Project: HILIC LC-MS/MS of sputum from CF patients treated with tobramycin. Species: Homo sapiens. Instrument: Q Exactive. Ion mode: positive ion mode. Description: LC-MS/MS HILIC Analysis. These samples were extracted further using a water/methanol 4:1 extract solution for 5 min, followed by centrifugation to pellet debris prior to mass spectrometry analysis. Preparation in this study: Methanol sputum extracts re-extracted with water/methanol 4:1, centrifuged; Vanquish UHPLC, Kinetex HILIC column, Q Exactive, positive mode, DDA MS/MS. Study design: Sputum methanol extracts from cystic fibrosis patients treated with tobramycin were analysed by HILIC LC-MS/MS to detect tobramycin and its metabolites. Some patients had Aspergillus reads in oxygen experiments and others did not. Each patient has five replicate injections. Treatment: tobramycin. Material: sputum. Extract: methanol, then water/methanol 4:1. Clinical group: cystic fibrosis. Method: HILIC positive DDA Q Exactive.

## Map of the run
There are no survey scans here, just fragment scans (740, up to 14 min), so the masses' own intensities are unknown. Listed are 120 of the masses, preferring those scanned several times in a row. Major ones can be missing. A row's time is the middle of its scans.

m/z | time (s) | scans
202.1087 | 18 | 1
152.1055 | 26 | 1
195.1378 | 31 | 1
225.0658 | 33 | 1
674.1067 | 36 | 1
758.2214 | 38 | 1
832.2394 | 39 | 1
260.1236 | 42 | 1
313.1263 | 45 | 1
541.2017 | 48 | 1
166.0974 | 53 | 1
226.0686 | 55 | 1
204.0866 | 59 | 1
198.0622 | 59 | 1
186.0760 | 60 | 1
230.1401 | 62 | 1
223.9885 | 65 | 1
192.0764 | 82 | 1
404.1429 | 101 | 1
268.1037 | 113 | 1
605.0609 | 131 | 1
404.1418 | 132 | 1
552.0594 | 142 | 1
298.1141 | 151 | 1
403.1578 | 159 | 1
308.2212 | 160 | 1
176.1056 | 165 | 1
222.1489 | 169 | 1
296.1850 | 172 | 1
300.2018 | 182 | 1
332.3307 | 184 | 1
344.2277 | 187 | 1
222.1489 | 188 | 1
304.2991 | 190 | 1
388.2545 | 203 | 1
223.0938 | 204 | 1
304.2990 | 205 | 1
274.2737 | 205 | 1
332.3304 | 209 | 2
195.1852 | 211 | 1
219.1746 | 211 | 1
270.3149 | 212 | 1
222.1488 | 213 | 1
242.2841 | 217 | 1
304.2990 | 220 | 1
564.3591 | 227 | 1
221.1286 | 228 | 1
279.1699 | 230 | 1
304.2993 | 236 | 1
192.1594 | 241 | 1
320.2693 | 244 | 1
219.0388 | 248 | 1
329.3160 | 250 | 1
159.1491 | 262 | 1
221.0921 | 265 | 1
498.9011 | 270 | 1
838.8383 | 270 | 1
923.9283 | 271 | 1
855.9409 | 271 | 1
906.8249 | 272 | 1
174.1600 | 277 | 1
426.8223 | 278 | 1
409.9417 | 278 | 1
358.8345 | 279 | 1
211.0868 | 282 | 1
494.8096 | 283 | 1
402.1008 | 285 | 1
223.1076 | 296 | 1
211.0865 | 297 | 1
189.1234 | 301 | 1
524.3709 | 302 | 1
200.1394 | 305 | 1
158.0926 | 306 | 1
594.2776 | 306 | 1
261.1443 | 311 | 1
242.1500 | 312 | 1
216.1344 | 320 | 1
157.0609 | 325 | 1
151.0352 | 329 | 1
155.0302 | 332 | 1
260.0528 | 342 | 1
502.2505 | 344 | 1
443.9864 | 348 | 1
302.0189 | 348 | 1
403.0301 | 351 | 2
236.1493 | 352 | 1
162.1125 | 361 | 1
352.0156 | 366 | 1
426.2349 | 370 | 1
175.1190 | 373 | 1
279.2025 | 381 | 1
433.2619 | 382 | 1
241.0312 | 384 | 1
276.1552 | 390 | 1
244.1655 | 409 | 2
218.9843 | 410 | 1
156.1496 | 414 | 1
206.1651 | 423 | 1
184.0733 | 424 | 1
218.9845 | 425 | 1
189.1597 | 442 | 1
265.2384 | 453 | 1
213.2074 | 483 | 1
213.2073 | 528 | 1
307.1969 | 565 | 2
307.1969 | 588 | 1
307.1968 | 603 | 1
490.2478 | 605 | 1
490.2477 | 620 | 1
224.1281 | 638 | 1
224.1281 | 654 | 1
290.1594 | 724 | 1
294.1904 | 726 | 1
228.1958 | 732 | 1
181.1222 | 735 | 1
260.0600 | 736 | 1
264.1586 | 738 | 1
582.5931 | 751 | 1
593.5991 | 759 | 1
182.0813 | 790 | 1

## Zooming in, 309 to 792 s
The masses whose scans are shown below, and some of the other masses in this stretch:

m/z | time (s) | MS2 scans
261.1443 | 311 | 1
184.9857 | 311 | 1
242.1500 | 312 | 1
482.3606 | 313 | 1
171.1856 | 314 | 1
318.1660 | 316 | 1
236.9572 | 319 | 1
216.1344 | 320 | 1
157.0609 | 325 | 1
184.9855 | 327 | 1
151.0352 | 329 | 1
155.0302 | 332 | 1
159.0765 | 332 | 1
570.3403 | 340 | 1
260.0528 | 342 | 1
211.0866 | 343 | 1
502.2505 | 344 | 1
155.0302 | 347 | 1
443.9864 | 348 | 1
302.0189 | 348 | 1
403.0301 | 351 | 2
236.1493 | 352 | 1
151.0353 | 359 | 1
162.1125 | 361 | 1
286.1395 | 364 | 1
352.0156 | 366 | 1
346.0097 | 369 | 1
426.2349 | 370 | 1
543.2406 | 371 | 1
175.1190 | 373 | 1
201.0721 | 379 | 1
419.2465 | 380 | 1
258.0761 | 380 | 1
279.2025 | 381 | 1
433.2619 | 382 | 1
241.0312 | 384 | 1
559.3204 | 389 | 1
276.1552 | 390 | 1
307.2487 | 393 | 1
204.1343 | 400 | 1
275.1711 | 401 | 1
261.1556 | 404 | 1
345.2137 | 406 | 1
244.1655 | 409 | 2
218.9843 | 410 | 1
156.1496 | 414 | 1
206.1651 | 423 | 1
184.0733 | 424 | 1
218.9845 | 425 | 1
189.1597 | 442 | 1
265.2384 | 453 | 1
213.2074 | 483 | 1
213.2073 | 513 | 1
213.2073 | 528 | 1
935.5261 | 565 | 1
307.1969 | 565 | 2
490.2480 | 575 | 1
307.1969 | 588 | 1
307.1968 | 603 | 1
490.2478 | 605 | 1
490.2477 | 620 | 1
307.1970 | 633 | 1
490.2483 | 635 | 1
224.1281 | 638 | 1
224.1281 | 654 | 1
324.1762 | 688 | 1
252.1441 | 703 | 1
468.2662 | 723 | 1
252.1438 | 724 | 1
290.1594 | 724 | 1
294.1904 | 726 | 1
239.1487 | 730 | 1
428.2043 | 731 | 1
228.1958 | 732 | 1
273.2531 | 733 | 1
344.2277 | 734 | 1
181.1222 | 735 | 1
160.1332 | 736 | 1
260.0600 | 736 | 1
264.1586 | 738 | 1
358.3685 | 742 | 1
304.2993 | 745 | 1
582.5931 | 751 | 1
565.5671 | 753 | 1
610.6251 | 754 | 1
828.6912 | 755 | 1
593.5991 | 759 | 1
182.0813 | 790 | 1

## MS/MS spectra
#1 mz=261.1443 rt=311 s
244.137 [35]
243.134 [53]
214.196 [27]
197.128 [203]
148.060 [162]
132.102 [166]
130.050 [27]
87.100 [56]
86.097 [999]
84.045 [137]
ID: [M+H]+ of C11H20N2O5; probably Leu-Glu, CC(C)CC(N)C(=O)NC(CCC(=O)O)C(=O)O or a near isomer. Confidence 0.85. Class: Carboxylic acids and derivatives.
Peak assignments: 243.134 C11H19N2O4+ (loss of H2O); 197.128 C10H17N2O2+ (loss of CH2O2 + H2O); 148.060 C5H10NO4+; 132.102 C6H14NO2+; 86.097 C5H12N+; 84.045 C4H6NO+

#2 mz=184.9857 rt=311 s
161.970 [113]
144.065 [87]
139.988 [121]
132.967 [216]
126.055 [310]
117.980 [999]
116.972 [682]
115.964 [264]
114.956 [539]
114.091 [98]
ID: Reads as inorganic or metal-containing ion. Confidence 0.80.

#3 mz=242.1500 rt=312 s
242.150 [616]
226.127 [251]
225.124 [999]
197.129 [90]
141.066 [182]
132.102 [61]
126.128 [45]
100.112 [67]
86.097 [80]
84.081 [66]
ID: Tentatively CC(C)CC1NC(=O)C(CCC(N)=O)NC1=O or a related isomer (C11H19N3O3, [M+H]+). Confidence 0.69. Class: Carboxylic acids and derivatives.
Peak assignments: 242.150 precursor; 225.124 C11H17N2O3+ (loss of NH3); 197.129 C10H17N2O2+ (loss of CH3NO); 141.066 C6H9N2O2+; 132.102 C6H14NO2+; 126.128 C8H16N+; 100.112 C6H14N+; 86.097 C5H12N+; 84.081 C5H10N+

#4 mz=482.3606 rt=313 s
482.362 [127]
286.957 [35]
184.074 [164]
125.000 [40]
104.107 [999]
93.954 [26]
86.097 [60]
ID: Likely the lipid LPC O-16:0 (C24H52NO6P, [M+H]+). Confidence 0.84.
Peak assignments: 482.362 precursor; 184.074 C5H15NO4P+; 104.107 C5H14NO+; 86.097 C5H12N+

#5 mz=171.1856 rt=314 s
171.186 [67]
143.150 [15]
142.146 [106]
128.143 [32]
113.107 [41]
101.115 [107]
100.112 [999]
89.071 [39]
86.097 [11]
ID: Likely formula C10H22N2 ([M+H]+, ion C10H23N2+). Confidence 0.88.
Peak assignments: 171.186 precursor; 113.107 C6H13N2+ (loss of C4H10); 100.112 C6H14N+ (loss of C4H9N)

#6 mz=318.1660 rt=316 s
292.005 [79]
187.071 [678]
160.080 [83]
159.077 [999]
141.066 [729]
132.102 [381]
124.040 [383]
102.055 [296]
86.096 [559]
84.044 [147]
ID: Tentatively Gly-Glu-Leu, CC(C)CC(NC(=O)C(CCC(=O)O)NC(=O)CN)C(=O)O or a related isomer (C13H23N3O6, [M+H]+). Confidence 0.51.
Structure candidates for C13H23N3O6 [M+H]+, most likely first: Gly-Glu-Leu, CC(C)CC(NC(=O)C(CCC(=O)O)NC(=O)CN)C(=O)O: 33%; Gly-Glu-Ile, CCC(C)C(NC(=O)C(CCC(=O)O)NC(=O)CN)C(=O)O: 9%; not listed: 58%
Peak assignments: 187.071 C7H11N2O4+; 159.077 C6H11N2O3+; 141.066 C6H9N2O2+; 132.102 C6H14NO2+; 124.040 C6H6NO2+; 102.055 C4H8NO2+; 86.096 C5H12N+; 84.044 C4H6NO+

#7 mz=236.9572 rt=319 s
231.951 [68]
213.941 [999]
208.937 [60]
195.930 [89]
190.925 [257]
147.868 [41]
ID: Reads as inorganic or metal-containing ion. Confidence 0.80.

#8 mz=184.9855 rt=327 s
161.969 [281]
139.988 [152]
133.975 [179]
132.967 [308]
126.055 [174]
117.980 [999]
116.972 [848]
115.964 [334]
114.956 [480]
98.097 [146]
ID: Reads as inorganic or metal-containing ion. Confidence 0.80.

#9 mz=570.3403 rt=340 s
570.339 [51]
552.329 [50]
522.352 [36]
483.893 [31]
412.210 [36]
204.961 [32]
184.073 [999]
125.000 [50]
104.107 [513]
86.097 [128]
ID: A weak lead: LPC 18:1;O3, C26H52NO10P, [M+H]+. Confidence 0.95.
Peak assignments: 570.339 precursor; 552.329 C26H51NO9P+ (loss of H2O); 184.073 C5H15NO4P+; 125.000 C2H6O4P+; 104.107 C5H14NO+; 86.097 C5H12N+

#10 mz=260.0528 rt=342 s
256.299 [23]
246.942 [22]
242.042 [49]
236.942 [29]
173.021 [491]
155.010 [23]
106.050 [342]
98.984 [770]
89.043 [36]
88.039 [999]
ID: [M+H]+ of C6H14NO8P, probably glycero-3-phosphoserine, NC(COP(=O)(O)OCC(O)CO)C(=O)O. Confidence 0.75. Class: Glycerophospholipids.
Structure candidates for C6H14NO8P [M+H]+, most likely first: glycero-3-phosphoserine, NC(COP(=O)(O)OCC(O)CO)C(=O)O: 75%; NC(COP(=O)(O)OC(CO)CO)C(=O)O: 5%; not listed: 20%
Peak assignments: 242.042 C6H13NO7P+ (loss of H2O); 173.021 C3H10O6P+ (loss of C3H5NO2); 106.050 C3H8NO3+; 98.984 H4O4P+; 88.039 C3H6NO2+

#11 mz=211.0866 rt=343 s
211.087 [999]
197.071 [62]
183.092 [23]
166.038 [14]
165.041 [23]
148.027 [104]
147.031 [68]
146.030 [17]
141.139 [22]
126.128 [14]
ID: Ion formula probably C13H11N2O+.

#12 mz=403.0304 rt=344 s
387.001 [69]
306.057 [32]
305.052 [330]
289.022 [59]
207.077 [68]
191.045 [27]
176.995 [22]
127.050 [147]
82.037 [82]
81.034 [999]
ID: [M+H]+ of C10H16N2O11P2; best candidate, uncertain: TDP, Cc1cn(C2CC(O)C(COP(=O)(O)OP(=O)(O)O)O2)c(=O)[nH]c1=O. Confidence 0.67. Class: Pyrimidine nucleotides.
Structure candidates for C10H16N2O11P2 [M+H]+, most likely first: TDP, Cc1cn(C2CC(O)C(COP(=O)(O)OP(=O)(O)O)O2)c(=O)[nH]c1=O: 67%; Thymidine-3',5'-diphosphate, Cc1cn(C2CC(OP(=O)(O)O)C(COP(=O)(O)O)O2)c(=O)[nH]c1=O: 15%; NOC1=NC(=O)C(C2CC(O)C(COP(=O)(O)OP(=O)(O)O)O2)C=C1: 5%; Cc1cn(C2CC(O)C(C(OP(=O)(O)O)P(=O)(O)O)O2)c(=O)[nH]c1=O: 4%; not listed: 9%
Peak assignments: 305.052 C10H14N2O7P+ (loss of H3PO4); 289.022 C9H10N2O7P+; 127.050 C5H7N2O2+; 81.034 C5H5O+

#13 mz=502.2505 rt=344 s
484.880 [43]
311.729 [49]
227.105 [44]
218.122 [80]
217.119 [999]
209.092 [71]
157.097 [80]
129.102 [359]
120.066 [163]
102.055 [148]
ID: Likely formula C21H35N5O9 ([M+H]+, ion C21H36N5O9+). Confidence 0.74. Class: Polypeptides.
Peak assignments: 217.119 C9H17N2O4+; 209.092 C10H13N2O3+; 157.097 C7H13N2O2+; 129.102 C6H13N2O+; 120.066 C4H10NO3+; 102.055 C4H8NO2+

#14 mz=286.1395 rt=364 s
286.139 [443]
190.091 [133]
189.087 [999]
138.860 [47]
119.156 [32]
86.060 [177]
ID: Likely formula C12H19N3O5 ([M+H]+, ion C12H20N3O5+). This scan alone may not settle the call. Confidence 0.93.
Structure candidates for C12H19N3O5 [M+H]+, most likely first: Glycyl-prolyl-hydroxyproline, NCC(=O)N1CCCC1C(=O)N1CC(O)CC1C(=O)O: 22%; O=C(O)CNC(=O)C1CC(O)CN1C(=O)C1CCCN1: 7%; O=C(NCC(=O)N1CC(O)CC1C(=O)O)C1CCCN1 (in silico): 6%; not listed: 65%
Peak assignments: 286.139 precursor; 189.087 C7H13N2O4+ (loss of C5H7NO); 86.060 C4H8NO+

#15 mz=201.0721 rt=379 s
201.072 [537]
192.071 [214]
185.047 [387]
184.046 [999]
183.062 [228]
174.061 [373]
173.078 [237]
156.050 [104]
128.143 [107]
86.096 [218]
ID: Mass differences fit NH3 to 184.046, H2O to 183.062, HCN to 174.061, CO to 173.078. No formula scored well. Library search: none.

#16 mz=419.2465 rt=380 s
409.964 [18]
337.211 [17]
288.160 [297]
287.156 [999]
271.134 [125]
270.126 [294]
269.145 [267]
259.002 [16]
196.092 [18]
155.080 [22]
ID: Ranked ion formulas (unconfirmed): C23H36N2O3P+, score 0.08. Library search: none.

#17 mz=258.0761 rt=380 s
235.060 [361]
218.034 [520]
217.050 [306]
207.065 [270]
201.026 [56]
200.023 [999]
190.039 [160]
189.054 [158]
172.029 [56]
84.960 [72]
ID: Reads as calcium adduct ion (CaC8H16N3O4+). Confidence 0.82.

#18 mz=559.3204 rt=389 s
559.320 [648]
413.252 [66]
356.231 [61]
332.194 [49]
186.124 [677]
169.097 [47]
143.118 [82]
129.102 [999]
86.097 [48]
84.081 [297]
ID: By mass alone: 143.118 C7H15N2O+, 129.102 C6H13N2O+, 84.081 C5H10N+. No formula scored well. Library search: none.

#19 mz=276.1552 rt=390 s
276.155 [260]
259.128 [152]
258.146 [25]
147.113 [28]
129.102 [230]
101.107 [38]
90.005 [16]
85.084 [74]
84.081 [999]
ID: Tentatively lysylglutamic acid, NCCCCC(N)C(=O)NC(CCC(=O)O)C(=O)O or a related isomer (C11H21N3O5, [M+H]+). Confidence 0.52.
Peak assignments: 276.155 precursor; 129.102 C6H13N2O+; 84.081 C5H10N+

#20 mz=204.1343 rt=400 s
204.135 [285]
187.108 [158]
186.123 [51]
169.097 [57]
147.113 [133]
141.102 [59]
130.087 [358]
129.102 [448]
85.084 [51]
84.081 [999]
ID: Tentatively GK dipeptide, NCCCCC(NC(=O)CN)C(=O)O or a related isomer (C8H17N3O3, [M+H]+). Confidence 0.51. Class: Carboxylic acids and derivatives.
Peak assignments: 204.135 precursor; 187.108 C8H15N2O3+ (loss of NH3); 186.123 C8H16N3O2+ (loss of H2O); 169.097 C8H13N2O2+ (loss of H2O + NH3); 147.113 C6H15N2O2+ (loss of C2H3NO); 141.102 C7H13N2O+ (loss of CH5NO2); 130.087 C6H12NO2+ (loss of C2H6N2O); 129.102 C6H13N2O+ (loss of C2H5NO2); 84.081 C5H10N+

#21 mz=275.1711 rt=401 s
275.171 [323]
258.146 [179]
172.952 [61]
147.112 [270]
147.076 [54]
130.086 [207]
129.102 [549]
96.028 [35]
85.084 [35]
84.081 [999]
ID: Tentatively Lys-Gln, NCCCCC(N)C(=O)NC(CCC(N)=O)C(=O)O or a related isomer (C11H22N4O4, [M+H]+). Confidence 0.58.
Peak assignments: 275.171 precursor; 147.112 C6H15N2O2+; 147.076 C5H11N2O3+; 130.086 C6H12NO2+; 129.102 C6H13N2O+; 84.081 C5H10N+

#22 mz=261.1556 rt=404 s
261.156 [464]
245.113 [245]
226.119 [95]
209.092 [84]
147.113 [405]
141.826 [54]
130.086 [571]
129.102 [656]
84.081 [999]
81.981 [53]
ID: Tentatively Asparaginyl-Lysine, NCCCCC(NC(=O)C(N)CC(N)=O)C(=O)O or a related isomer (C10H20N4O4, [M+H]+). Confidence 0.62. Class: Carboxylic acids and derivatives.
Peak assignments: 261.156 precursor; 226.119 C10H16N3O3+ (loss of H2O + NH3); 147.113 C6H15N2O2+; 130.086 C6H12NO2+; 129.102 C6H13N2O+; 84.081 C5H10N+

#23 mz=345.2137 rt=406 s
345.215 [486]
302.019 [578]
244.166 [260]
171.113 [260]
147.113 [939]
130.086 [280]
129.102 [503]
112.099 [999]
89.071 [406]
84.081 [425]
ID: Tentatively threonylprolyllysine, CC(O)C(N)C(=O)N1CCCC1C(=O)NC(CCCCN)C(=O)O or a related isomer (C15H28N4O5, [M+H]+). Confidence 0.64. Class: Polypeptides.
Peak assignments: 345.215 precursor; 244.166 C11H22N3O3+; 171.113 C8H15N2O2+; 147.113 C6H15N2O2+; 130.086 C6H12NO2+; 129.102 C6H13N2O+; 89.071 C3H9N2O+; 84.081 C5H10N+

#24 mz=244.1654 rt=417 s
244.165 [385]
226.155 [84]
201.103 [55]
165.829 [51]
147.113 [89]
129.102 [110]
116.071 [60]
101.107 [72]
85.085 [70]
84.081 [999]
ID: Tentatively Lysylproline, NCCCCC(N)C(=O)N1CCCC1C(=O)O or a related isomer (C11H21N3O3, [M+H]+). Confidence 0.64. Class: Carboxylic acids and derivatives.
Peak assignments: 244.165 precursor; 226.155 C11H20N3O2+ (loss of H2O); 147.113 C6H15N2O2+ (loss of C5H7NO); 129.102 C6H13N2O+; 116.071 C5H10NO2+; 101.107 C5H13N2+; 84.081 C5H10N+

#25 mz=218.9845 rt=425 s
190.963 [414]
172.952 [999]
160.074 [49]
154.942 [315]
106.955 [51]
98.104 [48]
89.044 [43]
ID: Reads as inorganic or metal-containing ion. Confidence 0.80.

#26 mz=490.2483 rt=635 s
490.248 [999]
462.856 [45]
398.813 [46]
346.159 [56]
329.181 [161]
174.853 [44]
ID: Likely formula C18H37N5O9 ([M+Na]+, ion C18H37N5NaO9+). Confidence 0.73. Class: Organooxygen compounds.
Structure candidates for C18H37N5O9 [M+Na]+, most likely first: Tobramycin, NCC1OC(OC2C(N)CC(N)C(OC3OC(CO)C(O)C(N)C3O)C2O)C(N)CC1O: 27%; NCC1OC(OC2C(N)CC(N)C(OC(O)C(O)=C(N)C(O)CCO)C2O)C(N)CC1O: 3%; not listed: 70%
Peak assignments: 490.248 precursor; 346.159 C12H25N3NaO7+

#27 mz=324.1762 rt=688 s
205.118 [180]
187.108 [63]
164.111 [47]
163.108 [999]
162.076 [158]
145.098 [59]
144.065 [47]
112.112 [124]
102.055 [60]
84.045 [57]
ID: Likely formula C12H25N3O7 ([M+H]+, ion C12H26N3O7+). Confidence 0.98.
Structure candidates for C12H25N3O7 [M+H]+, most likely first: 4-O-(6-Amino-6-deoxy-glucopyranosyl)-2-deoxy-streptamine, NCC1OC(OC2C(N)CC(N)C(O)C2O)C(O)C(O)C1O: 21%; Paromamine, NC1CC(N)C(OC2OC(CO)C(O)C(O)C2N)C(O)C1O: 19%; Tobramycin, fragment AB or degraded, NC1CC(N)C(OC2OC(CO)C(O)C(N)C2O)C(O)C1O: 18%; not listed: 42%
Peak assignments: 205.118 C8H17N2O4+; 187.108 C8H15N2O3+; 163.108 C6H15N2O3+; 162.076 C6H12NO4+; 145.098 C6H13N2O2+; 144.065 C6H10NO3+; 112.112 C7H14N+; 102.055 C4H8NO2+; 84.045 C4H6NO+

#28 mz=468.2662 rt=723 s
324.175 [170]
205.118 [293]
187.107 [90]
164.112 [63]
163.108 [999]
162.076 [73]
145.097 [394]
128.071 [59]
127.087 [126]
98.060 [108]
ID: [M+H]+ of C18H37N5O9, probably Tobramycin, NCC1OC(OC2C(N)CC(N)C(OC3OC(CO)C(O)C(N)C3O)C2O)C(N)CC1O. Confidence 0.89. Class: Organooxygen compounds.
Structure candidates for C18H37N5O9 [M+H]+, most likely first: Tobramycin, NCC1OC(OC2C(N)CC(N)C(OC3OC(CO)C(O)C(N)C3O)C2O)C(N)CC1O: 89%; not listed: 11%
Peak assignments: 205.118 C8H17N2O4+; 187.107 C8H15N2O3+; 163.108 C6H15N2O3+ (*OC1OC(CN)C(O)CC1N); 162.076 C6H12NO4+ (*C1OC(CO)C(O)C(N)C1O); 145.097 C6H13N2O2+ (*C1OC(CN)C(O)CC1N); 128.071 C6H10NO2+; 127.087 C6H11N2O+; 98.060 C5H8NO+

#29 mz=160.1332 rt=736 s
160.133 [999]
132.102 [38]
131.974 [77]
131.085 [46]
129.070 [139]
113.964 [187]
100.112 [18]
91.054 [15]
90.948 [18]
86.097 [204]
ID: Composition C8H18NO2+; not identified further.

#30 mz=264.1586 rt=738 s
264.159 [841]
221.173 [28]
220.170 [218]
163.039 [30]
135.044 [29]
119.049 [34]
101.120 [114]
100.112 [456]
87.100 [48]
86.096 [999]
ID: Ion formula probably C15H22NO3+. Confidence 0.60.
Peak assignments: 264.159 precursor; 220.170 C14H22NO+ (loss of CO2); 100.112 C6H14N+; 86.096 C5H12N+

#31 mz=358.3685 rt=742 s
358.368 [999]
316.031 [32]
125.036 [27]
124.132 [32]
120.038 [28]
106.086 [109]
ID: Ion formula probably C22H48NO2+.

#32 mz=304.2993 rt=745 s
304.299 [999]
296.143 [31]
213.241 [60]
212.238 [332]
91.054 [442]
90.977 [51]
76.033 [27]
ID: Tentatively Benzododecinium, CCCCCCCCCCCC[N+](C)(C)Cc1ccccc1 or a related isomer (C21H38N, [M]+). Confidence 0.51. Class: Benzene and substituted derivatives.
Peak assignments: 304.299 precursor; 212.238 C14H30N+ (loss of C7H8); 91.054 C7H7+

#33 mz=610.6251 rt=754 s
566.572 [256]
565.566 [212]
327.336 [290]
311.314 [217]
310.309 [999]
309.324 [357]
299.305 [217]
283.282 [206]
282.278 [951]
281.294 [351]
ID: Ion formula probably C38H80N3O2+. Another ion of the same compound would help confirm this.

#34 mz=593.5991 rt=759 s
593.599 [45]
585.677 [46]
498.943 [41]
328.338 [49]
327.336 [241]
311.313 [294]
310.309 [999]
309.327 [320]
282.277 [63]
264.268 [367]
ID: Likely formula C38H76N2O2 ([M+H]+, ion C38H77N2O2+).

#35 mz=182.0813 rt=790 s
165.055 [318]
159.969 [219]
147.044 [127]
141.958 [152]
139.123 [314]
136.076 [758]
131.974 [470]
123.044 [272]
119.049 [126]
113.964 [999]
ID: Composition C9H12NO3+; not identified further. Much of the strong signal is not assigned to this ion.

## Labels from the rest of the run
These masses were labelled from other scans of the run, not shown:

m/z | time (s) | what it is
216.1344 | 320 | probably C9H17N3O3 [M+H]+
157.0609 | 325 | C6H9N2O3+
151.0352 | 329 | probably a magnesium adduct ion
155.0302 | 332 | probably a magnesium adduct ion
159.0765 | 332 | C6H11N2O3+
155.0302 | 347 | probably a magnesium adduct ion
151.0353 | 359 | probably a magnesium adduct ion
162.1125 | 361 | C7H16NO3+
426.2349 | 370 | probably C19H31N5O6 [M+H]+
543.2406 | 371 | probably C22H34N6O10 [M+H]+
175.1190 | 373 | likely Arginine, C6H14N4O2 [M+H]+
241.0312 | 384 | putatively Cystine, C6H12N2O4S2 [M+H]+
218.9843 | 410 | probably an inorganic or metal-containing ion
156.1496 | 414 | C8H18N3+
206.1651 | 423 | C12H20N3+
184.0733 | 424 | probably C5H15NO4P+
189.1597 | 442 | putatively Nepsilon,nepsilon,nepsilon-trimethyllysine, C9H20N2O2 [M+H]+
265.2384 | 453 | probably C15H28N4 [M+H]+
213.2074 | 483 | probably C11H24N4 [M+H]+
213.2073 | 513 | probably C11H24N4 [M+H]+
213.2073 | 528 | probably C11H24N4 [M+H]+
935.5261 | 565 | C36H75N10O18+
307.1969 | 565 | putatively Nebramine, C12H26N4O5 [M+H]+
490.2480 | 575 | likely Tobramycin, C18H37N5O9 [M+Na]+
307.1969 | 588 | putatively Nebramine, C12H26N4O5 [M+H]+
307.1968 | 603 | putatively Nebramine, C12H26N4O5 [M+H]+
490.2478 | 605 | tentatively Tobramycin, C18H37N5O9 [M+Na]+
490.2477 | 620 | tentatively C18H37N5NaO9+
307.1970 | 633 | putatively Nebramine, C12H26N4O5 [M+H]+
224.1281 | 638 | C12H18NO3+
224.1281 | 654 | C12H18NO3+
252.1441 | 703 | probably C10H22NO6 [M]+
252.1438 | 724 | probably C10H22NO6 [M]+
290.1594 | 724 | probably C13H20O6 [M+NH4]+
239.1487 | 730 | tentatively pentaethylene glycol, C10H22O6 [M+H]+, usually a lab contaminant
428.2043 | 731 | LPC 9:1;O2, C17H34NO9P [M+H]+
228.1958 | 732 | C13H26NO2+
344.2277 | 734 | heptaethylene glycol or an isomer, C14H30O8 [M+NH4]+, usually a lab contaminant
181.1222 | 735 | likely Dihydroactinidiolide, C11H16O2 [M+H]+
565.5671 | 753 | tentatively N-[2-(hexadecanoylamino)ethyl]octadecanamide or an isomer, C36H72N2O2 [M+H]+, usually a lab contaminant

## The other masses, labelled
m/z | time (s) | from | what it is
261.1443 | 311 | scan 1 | likely Leu-Glu or an isomer, C11H20N2O5 [M+H]+
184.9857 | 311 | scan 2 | probably an inorganic or metal-containing ion
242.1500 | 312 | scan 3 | tentatively CC(C)CC1NC(=O)C(CCC(N)=O)NC1=O or an isomer, C11H19N3O3 [M+H]+
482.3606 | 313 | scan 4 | likely LPC O-16:0, C24H52NO6P [M+H]+
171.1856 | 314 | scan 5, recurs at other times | probably C10H22N2 [M+H]+ (perhaps background, or a peak's tail)
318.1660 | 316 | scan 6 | tentatively Gly-Glu-Leu or an isomer, C13H23N3O6 [M+H]+
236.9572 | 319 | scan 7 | probably an inorganic or metal-containing ion
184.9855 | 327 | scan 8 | probably an inorganic or metal-containing ion
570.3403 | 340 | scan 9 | tentatively LPC 18:1;O3, C26H52NO10P [M+H]+
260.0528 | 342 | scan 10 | likely glycero-3-phosphoserine, C6H14NO8P [M+H]+
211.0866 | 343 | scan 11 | tentatively C13H11N2O+
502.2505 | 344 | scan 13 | probably C21H35N5O9 [M+H]+
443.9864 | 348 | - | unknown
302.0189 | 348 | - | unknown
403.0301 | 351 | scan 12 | tentatively TDP, C10H16N2O11P2 [M+H]+
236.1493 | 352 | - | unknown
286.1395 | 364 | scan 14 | probably C12H19N3O5 [M+H]+
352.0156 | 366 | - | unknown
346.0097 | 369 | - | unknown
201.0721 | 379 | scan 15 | unknown
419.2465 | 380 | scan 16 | unknown
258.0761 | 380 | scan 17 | probably a calcium adduct ion
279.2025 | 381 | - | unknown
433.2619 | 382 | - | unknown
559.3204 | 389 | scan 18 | unknown
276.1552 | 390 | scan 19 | tentatively lysylglutamic acid or an isomer, C11H21N3O5 [M+H]+
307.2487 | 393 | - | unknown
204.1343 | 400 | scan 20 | tentatively GK dipeptide or an isomer, C8H17N3O3 [M+H]+
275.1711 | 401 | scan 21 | tentatively Lys-Gln or an isomer, C11H22N4O4 [M+H]+
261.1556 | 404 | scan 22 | tentatively Asparaginyl-Lysine or an isomer, C10H20N4O4 [M+H]+
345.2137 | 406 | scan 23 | tentatively threonylprolyllysine or an isomer, C15H28N4O5 [M+H]+
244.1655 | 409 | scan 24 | tentatively Lysylproline or an isomer, C11H21N3O3 [M+H]+
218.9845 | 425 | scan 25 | probably an inorganic or metal-containing ion
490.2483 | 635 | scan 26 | probably C18H37N5O9 [M+Na]+
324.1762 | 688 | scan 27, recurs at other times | probably C12H25N3O7 [M+H]+ (perhaps background, or a peak's tail)
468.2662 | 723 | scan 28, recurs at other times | likely Tobramycin, C18H37N5O9 [M+H]+ (perhaps background, or a peak's tail)
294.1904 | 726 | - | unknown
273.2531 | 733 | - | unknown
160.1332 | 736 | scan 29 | probably C8H18NO2+
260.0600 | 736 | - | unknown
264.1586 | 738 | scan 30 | tentatively C15H22NO3+
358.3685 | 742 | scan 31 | tentatively C22H48NO2+
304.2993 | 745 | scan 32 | tentatively Benzododecinium or an isomer, C21H38N [M]+, usually a lab contaminant
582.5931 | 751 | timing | probably [M+NH4]+ of the molecule that gives 565.5671 (tentatively N-[2-(hexadecanoylamino)ethyl]octadecanamide or an isomer), usually a lab contaminant
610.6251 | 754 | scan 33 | tentatively C38H80N3O2+
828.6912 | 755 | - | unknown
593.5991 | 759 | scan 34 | probably C38H76N2O2 [M+H]+
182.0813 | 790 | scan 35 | probably C9H12NO3+ (the spectrum may be mixed)

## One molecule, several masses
- At 753 s, 2 masses probably come from one molecule, tentatively N-[2-(hexadecanoylamino)ethyl]octadecanamide or an isomer (C36H72N2O2), usually a lab contaminant: 565.5671 [M+H]+ and 582.5931 [M+NH4]+.